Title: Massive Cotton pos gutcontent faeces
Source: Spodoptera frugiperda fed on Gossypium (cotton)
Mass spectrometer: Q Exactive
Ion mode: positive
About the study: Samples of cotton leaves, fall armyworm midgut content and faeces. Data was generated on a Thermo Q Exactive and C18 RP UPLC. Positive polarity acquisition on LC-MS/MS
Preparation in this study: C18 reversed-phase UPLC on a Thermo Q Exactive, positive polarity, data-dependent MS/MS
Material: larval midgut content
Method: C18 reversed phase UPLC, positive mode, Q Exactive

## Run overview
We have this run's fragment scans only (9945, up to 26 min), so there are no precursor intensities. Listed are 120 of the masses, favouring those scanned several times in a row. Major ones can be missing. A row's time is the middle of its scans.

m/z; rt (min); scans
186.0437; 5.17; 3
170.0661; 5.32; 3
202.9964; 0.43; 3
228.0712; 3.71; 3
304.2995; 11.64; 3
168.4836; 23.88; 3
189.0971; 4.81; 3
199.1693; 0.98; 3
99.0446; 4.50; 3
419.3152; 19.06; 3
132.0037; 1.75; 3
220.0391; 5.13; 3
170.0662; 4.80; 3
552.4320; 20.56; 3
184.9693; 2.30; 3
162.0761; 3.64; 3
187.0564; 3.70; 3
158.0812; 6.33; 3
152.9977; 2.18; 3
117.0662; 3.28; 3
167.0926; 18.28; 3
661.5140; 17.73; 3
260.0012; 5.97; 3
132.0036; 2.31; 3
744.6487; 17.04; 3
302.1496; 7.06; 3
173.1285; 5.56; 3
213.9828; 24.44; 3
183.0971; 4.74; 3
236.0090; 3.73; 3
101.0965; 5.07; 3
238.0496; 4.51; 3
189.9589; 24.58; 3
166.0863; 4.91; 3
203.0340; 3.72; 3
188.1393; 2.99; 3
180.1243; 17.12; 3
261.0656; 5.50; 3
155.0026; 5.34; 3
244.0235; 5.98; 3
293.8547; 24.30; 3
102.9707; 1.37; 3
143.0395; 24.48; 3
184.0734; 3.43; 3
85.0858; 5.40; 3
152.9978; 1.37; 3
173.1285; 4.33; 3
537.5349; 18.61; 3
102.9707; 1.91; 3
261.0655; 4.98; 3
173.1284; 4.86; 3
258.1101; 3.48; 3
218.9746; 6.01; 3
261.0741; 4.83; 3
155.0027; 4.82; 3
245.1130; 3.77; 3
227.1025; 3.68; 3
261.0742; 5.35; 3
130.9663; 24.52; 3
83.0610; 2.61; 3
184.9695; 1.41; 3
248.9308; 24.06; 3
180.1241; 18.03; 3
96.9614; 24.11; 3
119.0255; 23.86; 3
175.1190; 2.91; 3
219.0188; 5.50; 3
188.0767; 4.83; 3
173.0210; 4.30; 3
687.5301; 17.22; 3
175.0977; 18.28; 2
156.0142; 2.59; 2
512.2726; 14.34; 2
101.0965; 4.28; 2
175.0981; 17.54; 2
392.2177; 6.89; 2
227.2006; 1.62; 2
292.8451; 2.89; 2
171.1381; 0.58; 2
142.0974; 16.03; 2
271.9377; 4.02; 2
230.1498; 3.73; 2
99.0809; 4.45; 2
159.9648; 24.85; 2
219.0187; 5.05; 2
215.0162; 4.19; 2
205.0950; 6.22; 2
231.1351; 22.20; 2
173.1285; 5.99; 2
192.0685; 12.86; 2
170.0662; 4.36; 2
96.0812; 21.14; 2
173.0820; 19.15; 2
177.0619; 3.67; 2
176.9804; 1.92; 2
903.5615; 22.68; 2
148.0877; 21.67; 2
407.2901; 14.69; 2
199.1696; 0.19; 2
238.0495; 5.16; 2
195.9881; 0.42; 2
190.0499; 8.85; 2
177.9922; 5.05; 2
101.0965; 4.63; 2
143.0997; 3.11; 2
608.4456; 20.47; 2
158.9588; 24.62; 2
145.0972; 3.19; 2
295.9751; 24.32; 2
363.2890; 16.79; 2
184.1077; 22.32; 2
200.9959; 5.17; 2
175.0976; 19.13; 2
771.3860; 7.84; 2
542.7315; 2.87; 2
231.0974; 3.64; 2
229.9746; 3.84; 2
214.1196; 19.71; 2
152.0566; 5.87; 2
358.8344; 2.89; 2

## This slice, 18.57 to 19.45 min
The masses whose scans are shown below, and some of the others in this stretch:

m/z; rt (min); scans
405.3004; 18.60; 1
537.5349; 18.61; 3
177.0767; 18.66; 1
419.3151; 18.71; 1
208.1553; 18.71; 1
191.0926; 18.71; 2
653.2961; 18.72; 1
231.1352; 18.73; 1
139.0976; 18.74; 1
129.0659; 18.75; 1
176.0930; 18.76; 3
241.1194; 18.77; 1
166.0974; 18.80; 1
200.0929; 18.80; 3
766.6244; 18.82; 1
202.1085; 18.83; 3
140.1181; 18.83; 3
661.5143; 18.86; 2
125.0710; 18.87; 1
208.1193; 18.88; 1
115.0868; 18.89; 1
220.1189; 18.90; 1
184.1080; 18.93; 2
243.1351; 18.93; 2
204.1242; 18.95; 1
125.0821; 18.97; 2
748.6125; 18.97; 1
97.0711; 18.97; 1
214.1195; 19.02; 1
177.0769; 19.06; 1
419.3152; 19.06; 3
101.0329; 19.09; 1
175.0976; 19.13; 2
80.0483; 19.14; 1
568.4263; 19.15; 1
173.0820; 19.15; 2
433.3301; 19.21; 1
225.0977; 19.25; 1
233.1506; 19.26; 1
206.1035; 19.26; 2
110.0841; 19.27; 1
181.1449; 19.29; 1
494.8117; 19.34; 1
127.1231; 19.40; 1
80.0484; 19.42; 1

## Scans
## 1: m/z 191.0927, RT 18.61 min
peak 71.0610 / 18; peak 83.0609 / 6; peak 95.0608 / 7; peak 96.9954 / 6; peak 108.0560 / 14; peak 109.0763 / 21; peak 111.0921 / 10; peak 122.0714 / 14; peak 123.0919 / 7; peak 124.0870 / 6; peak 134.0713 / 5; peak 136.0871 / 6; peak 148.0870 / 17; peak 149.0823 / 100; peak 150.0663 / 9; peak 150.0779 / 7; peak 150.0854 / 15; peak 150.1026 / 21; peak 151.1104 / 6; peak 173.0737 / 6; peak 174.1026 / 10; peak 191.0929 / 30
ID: Neutral losses: C2H2O to 149.0823, HNCO to 148.0870. Small ions: 148.0870 C8H10N3+, 122.0714 C6H8N3+, 109.0763 C6H9N2+, 108.0560 C5H6N3+, 71.0610 C3H7N2+. Ranked ion formulas (unconfirmed): C9H11N4O+ 0.89. Top candidate: [M+H]+ of C9H10N4O.

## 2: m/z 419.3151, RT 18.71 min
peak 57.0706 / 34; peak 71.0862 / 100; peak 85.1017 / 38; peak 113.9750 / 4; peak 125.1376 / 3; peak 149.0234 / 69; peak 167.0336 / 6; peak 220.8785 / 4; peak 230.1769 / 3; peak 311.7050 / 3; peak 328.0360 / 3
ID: Small ions: 85.1017 C6H13+, 71.0862 C5H11+, 57.0706 C4H9+. Ranked ion formulas (unconfirmed): C26H43O4+ 0.88. Top candidate: [M+H]+ of C26H42O4. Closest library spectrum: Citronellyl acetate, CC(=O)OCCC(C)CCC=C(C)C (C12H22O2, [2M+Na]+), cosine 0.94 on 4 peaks; too weak to name it. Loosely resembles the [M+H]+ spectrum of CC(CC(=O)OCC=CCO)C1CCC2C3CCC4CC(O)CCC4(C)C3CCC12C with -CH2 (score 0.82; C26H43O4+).

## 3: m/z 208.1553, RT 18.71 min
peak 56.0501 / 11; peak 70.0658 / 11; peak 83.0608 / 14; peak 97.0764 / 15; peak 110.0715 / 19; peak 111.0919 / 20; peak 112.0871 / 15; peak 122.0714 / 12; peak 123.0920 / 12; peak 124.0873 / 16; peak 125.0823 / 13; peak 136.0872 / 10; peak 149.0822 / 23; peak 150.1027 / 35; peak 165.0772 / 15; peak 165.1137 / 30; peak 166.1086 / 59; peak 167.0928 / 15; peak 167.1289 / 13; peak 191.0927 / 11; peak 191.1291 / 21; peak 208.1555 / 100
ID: Ion formula C10H18N5+; adduct and structure open. Estimated probability 0.92.

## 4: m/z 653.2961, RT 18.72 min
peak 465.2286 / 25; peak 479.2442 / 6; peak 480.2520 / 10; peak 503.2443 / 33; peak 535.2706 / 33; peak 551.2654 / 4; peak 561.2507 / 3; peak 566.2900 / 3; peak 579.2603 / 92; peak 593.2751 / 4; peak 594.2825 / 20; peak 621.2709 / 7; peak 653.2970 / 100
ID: C37H41N4O7+; most likely C37H40N4O7 as [M+H]+. No structure assigned. Estimated probability 0.96. Class: Tetrapyrroles and derivatives.
Candidates for C37H40N4O7 [M+H]+, with the chance of each:
C=Cc1c(C)c2cc3nc(c4c5nc(cc6[nH]c(cc1[nH]2)c(C)c6CC)C(C)=C5C(=O)OC4(OC)C(=O)OC)C(CCC(=O)OC)C3C: 30%
C=Cc1c2[nH]c(c1C)C=C1N=C(C(=C(O)C(=O)OC)C3=NC(=CC4=NC(=C2)C(C)=C4CC)C(C)=C3C(=O)OC)C(CCC(=O)OC)C1C: 24%
CCC1=C(C=O)c2cc3[nH]c(cc4nc(c5c6[nH]c(cc1n2)c(C)c6C(=O)C5(OC)C(=O)OC)C(CCC(=O)OC)C4C)c(C)c3CC (in silico): 3%
something else: 43%

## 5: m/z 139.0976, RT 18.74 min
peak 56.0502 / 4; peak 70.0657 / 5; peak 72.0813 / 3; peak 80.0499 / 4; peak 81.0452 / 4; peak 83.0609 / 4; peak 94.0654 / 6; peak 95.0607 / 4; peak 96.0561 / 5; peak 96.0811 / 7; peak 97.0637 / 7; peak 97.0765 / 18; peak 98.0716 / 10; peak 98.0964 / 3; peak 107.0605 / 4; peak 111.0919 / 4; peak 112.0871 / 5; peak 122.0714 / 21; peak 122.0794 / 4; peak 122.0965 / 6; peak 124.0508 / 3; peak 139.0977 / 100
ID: Ion formula C6H11N4+; adduct and structure open. Estimated probability 1.00.

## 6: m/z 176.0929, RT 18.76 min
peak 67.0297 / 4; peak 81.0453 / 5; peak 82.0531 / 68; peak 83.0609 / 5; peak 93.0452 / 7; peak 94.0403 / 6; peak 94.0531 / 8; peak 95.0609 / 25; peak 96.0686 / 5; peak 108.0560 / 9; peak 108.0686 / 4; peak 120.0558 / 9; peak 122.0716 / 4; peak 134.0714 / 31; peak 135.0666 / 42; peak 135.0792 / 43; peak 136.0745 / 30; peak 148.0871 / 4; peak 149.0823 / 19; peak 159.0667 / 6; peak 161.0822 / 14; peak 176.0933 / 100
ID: Ion formula C8H10N5+; adduct and structure open. Estimated probability 0.99.

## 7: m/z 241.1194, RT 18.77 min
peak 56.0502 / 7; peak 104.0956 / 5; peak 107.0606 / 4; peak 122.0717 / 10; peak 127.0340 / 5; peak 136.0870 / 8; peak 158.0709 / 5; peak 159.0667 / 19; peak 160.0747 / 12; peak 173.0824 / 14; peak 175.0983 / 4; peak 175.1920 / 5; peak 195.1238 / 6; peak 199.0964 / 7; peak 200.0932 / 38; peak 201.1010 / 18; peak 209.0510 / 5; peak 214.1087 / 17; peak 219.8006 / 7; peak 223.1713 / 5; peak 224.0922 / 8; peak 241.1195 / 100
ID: Neutral losses: HCN to 214.1087. Ion formula probably C12H13N6+. Estimated probability 0.80.

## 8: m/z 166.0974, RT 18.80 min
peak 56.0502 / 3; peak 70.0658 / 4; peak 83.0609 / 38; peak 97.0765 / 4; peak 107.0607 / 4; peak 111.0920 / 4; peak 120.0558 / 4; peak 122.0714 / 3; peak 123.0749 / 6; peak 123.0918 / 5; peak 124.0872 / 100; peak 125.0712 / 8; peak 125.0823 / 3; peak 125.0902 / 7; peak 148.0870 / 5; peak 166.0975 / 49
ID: C8H12N3O+; most likely C8H11N3O as [M+H]+. No structure assigned. Estimated probability 0.95.
Candidates for C8H11N3O [M+H]+, with the chance of each:
N-(2,5-dimethylpyrimidin-4-yl)acetamide, CC(=O)Nc1nc(C)ncc1C (in silico): 7%
CC(=O)Nc1cnc(C)nc1C (in silico): 4%
something else: 89%

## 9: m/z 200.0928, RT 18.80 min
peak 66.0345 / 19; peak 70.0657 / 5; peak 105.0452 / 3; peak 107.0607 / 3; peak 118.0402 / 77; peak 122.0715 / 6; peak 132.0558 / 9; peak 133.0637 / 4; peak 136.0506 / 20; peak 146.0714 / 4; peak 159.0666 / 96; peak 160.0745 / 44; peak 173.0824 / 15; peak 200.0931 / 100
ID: Ion formula C10H10N5+; adduct and structure open. Estimated probability 0.99.

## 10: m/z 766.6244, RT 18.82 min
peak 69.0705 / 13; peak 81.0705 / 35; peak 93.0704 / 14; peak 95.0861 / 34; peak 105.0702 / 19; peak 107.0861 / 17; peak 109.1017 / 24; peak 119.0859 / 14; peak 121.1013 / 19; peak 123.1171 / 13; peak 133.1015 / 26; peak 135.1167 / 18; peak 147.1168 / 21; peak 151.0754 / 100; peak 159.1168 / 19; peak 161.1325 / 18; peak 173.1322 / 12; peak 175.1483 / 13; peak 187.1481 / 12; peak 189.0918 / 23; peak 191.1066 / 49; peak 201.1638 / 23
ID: Small ions: 147.1168 C11H15+, 133.1015 C10H13+, 109.1017 C8H13+, 95.0861 C7H11+, 81.0705 C6H9+.

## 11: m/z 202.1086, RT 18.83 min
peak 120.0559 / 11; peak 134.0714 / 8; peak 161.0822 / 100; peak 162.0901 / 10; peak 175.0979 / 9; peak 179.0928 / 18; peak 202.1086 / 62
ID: Ion formula C10H12N5+; adduct and structure open. Estimated probability 0.99.

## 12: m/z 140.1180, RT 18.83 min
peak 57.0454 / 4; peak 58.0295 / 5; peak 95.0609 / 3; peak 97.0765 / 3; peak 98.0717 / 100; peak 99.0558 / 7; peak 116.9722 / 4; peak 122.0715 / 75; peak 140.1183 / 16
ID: Ion formula C7H14N3+; adduct and structure open. Estimated probability 1.00.

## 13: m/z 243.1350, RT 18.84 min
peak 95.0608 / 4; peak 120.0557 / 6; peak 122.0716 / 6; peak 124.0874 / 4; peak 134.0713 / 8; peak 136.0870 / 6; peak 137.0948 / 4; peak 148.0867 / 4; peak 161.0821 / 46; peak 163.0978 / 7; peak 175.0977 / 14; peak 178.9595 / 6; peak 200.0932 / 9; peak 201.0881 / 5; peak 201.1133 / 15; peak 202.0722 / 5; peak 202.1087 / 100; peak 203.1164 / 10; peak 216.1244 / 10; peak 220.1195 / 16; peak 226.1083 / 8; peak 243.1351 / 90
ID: Ion formula C12H15N6+; adduct and structure open. This ion alone may not settle the call. Estimated probability 0.97.

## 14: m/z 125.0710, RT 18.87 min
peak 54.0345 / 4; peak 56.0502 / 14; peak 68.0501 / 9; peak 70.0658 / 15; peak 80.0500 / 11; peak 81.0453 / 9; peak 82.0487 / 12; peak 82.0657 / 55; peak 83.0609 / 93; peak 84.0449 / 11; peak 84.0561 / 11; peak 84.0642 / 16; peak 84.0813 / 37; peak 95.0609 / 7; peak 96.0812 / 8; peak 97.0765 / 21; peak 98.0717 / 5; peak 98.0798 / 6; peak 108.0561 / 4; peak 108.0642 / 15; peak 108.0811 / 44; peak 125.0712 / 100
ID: Ion formula C6H9N2O+; adduct and structure open. Estimated probability 0.98.

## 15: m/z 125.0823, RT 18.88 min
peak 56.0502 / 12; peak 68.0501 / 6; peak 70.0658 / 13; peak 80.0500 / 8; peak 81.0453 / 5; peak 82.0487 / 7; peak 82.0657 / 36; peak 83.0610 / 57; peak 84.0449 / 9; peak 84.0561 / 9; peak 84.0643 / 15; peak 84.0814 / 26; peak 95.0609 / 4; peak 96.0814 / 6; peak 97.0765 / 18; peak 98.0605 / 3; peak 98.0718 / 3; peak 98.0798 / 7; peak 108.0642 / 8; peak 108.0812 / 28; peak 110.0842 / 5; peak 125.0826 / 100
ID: Small ions: 108.0812 C7H10N+, 97.0765 C5H9N2+, 84.0814 C5H10N+, 83.0610 C4H7N2+, 82.0657 C5H8N+.

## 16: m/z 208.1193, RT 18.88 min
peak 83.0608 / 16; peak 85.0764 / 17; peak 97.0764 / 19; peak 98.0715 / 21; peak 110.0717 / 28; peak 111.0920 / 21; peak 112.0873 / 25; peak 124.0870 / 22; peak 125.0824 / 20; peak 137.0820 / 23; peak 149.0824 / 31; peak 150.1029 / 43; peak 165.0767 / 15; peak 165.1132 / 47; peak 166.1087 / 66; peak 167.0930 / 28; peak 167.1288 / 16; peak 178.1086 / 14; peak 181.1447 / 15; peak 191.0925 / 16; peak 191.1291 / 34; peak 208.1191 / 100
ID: Neutral losses: NH3 to 191.0925, CH2O to 178.1086, C2H2O to 166.1087, HNCO to 165.1132. Ion formula probably C9H14N5O+. Estimated probability 0.61.

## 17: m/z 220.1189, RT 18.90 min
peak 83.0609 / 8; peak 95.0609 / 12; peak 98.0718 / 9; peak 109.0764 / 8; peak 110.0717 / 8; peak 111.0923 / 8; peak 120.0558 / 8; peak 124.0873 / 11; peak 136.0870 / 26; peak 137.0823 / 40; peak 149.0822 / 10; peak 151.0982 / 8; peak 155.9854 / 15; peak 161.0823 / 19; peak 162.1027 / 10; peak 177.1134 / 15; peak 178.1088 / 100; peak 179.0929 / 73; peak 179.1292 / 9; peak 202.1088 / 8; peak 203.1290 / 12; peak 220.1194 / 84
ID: Neutral losses: C2H2O to 178.1088, HNCO to 177.1134. Ion formula probably C10H14N5O+. Estimated probability 0.69.

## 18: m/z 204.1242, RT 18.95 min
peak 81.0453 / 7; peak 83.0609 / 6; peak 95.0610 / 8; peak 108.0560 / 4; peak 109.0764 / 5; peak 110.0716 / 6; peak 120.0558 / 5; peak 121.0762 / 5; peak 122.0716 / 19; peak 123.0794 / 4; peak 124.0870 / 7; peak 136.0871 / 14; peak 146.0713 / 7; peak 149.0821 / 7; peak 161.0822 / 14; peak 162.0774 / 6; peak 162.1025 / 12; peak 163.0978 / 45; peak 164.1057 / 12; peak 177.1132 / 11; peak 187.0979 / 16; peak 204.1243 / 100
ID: Ion formula C10H14N5+; adduct and structure open. Estimated probability 1.00.

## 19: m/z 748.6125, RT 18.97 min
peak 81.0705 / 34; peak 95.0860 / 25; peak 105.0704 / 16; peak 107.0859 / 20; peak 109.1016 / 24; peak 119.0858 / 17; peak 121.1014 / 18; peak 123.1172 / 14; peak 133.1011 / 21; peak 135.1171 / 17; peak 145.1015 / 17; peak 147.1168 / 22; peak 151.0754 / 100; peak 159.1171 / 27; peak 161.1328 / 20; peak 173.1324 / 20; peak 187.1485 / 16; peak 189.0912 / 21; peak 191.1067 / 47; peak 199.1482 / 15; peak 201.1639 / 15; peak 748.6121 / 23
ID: Small ions: 159.1171 C12H15+, 147.1168 C11H15+, 109.1016 C8H13+, 95.0860 C7H11+, 81.0705 C6H9+.

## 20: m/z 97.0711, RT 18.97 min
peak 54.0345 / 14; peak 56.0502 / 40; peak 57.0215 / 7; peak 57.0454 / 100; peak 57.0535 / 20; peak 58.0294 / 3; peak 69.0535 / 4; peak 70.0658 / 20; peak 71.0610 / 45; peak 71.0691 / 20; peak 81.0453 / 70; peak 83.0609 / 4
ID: Not annotated.

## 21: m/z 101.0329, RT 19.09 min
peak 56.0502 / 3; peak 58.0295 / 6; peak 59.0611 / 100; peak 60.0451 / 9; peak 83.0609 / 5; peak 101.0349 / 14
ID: No confident match or formula.

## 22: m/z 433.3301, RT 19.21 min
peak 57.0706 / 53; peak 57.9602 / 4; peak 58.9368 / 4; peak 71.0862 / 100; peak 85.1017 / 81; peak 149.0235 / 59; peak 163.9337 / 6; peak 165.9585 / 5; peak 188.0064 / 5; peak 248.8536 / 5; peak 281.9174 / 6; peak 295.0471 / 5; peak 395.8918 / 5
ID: C27H45O4+; most likely C27H44O4 as [M+H]+. No structure assigned. Estimated probability 0.91.
Candidates for C27H44O4 [M+H]+, with the chance of each:
CC(C)CCCCCCCOC(=O)c1ccccc1C(=O)OCCCCCCC(C)C: 14%
2-O-decyl 1-O-nonyl benzene-1,2-dicarboxylate, CCCCCCCCCCOC(=O)c1ccccc1C(=O)OCCCCCCCCC: 9%
something else: 77%

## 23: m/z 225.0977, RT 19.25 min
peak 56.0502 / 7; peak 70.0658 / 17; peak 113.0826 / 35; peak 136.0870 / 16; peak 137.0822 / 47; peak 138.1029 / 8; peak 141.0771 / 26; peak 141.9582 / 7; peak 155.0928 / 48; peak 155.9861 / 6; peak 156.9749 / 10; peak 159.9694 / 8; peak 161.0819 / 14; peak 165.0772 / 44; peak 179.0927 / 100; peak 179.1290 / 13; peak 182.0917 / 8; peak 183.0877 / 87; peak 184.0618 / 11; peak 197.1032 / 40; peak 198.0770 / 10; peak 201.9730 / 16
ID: Neutral losses: CO to 197.1032, C2H2O to 183.0877, CH2O2 to 179.0927, C2H4O2 to 165.0772. C9H13N4O3+; most likely C9H12N4O3 as [M+H]+. No structure assigned. Estimated probability 0.75.

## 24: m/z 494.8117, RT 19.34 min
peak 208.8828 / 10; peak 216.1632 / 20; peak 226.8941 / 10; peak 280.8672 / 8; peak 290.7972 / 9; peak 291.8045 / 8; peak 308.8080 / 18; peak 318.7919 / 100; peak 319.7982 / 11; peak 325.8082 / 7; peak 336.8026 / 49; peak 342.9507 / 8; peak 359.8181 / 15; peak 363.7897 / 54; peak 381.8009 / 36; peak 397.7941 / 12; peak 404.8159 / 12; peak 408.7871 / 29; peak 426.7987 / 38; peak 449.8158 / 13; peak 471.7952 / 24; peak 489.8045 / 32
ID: Reads as inorganic or metal-containing ion. Estimated probability 0.80.

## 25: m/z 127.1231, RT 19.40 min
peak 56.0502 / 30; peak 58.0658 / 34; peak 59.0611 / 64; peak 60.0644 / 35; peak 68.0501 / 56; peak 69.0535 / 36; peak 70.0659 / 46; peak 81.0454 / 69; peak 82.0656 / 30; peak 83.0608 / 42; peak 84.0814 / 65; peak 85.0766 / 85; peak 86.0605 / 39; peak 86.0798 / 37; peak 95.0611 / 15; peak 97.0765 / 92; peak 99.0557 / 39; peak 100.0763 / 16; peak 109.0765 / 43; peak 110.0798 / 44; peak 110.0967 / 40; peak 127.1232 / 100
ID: Neutral losses: NH3 to 110.0967, C3H6 to 85.0766, C3H9N to 68.0501, C5H8 to 59.0611. C7H15N2+; most likely C7H14N2 as [M+H]+. No structure assigned. Estimated probability 0.77.
Candidates for C7H14N2 [M+H]+, with the chance of each:
N,N'-Diisopropylcarbodiimide, CC(C)N=C=NC(C)C: 9%
N'-but-3-ynylpropane-1,3-diamine, C#CCCNCCCN: 4%
something else: 87%

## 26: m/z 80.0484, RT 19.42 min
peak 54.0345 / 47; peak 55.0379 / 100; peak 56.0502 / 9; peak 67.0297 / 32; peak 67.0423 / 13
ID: Small ions: 56.0502 C3H6N+, 54.0345 C3H4N+.

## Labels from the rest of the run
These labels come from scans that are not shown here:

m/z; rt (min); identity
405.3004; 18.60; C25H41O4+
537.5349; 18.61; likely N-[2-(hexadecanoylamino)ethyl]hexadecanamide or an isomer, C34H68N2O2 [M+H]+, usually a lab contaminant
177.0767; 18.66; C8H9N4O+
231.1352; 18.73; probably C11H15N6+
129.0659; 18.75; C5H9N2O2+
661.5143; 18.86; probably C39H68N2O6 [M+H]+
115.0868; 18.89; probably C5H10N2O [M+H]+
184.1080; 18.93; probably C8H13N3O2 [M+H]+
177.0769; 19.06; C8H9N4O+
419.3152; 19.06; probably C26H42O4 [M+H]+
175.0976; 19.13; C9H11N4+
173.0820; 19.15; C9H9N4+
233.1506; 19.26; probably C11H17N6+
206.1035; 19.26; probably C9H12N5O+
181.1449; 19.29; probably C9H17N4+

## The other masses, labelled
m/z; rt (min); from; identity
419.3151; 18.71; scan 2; unknown
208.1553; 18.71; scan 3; C10H18N5+
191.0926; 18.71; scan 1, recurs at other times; unknown (perhaps background, or a peak's tail)
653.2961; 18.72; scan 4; probably C37H40N4O7 [M+H]+
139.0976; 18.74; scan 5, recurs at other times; C6H11N4+ (perhaps background, or a peak's tail)
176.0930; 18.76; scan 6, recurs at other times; C8H10N5+ (perhaps background, or a peak's tail)
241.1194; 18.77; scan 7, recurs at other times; tentatively C12H13N6+ (perhaps background, or a peak's tail)
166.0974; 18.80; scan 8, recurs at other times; probably C8H11N3O [M+H]+ (perhaps background, or a peak's tail)
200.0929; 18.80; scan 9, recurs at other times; C10H10N5+ (perhaps background, or a peak's tail)
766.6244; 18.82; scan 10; unknown
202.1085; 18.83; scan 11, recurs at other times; C10H12N5+ (perhaps background, or a peak's tail)
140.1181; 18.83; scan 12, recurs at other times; C7H14N3+ (perhaps background, or a peak's tail)
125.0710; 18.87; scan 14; C6H9N2O+
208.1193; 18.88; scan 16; tentatively C9H14N5O+
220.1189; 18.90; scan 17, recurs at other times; tentatively C10H14N5O+ (perhaps background, or a peak's tail)
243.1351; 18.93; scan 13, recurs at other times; probably C12H15N6+ (perhaps background, or a peak's tail)
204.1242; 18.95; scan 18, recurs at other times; C10H14N5+ (perhaps background, or a peak's tail)
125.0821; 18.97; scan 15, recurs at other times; unknown (perhaps background, or a peak's tail)
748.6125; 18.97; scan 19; unknown
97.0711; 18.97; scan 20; unknown
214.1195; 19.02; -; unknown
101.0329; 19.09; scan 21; unknown
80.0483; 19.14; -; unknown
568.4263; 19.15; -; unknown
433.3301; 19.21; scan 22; probably C27H44O4 [M+H]+
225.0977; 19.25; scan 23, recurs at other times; probably C9H12N4O3 [M+H]+ (perhaps background, or a peak's tail)
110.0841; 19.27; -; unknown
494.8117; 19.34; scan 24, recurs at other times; probably an inorganic or metal-containing ion (perhaps background, or a peak's tail)
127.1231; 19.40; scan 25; probably C7H14N2 [M+H]+
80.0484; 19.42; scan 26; unknown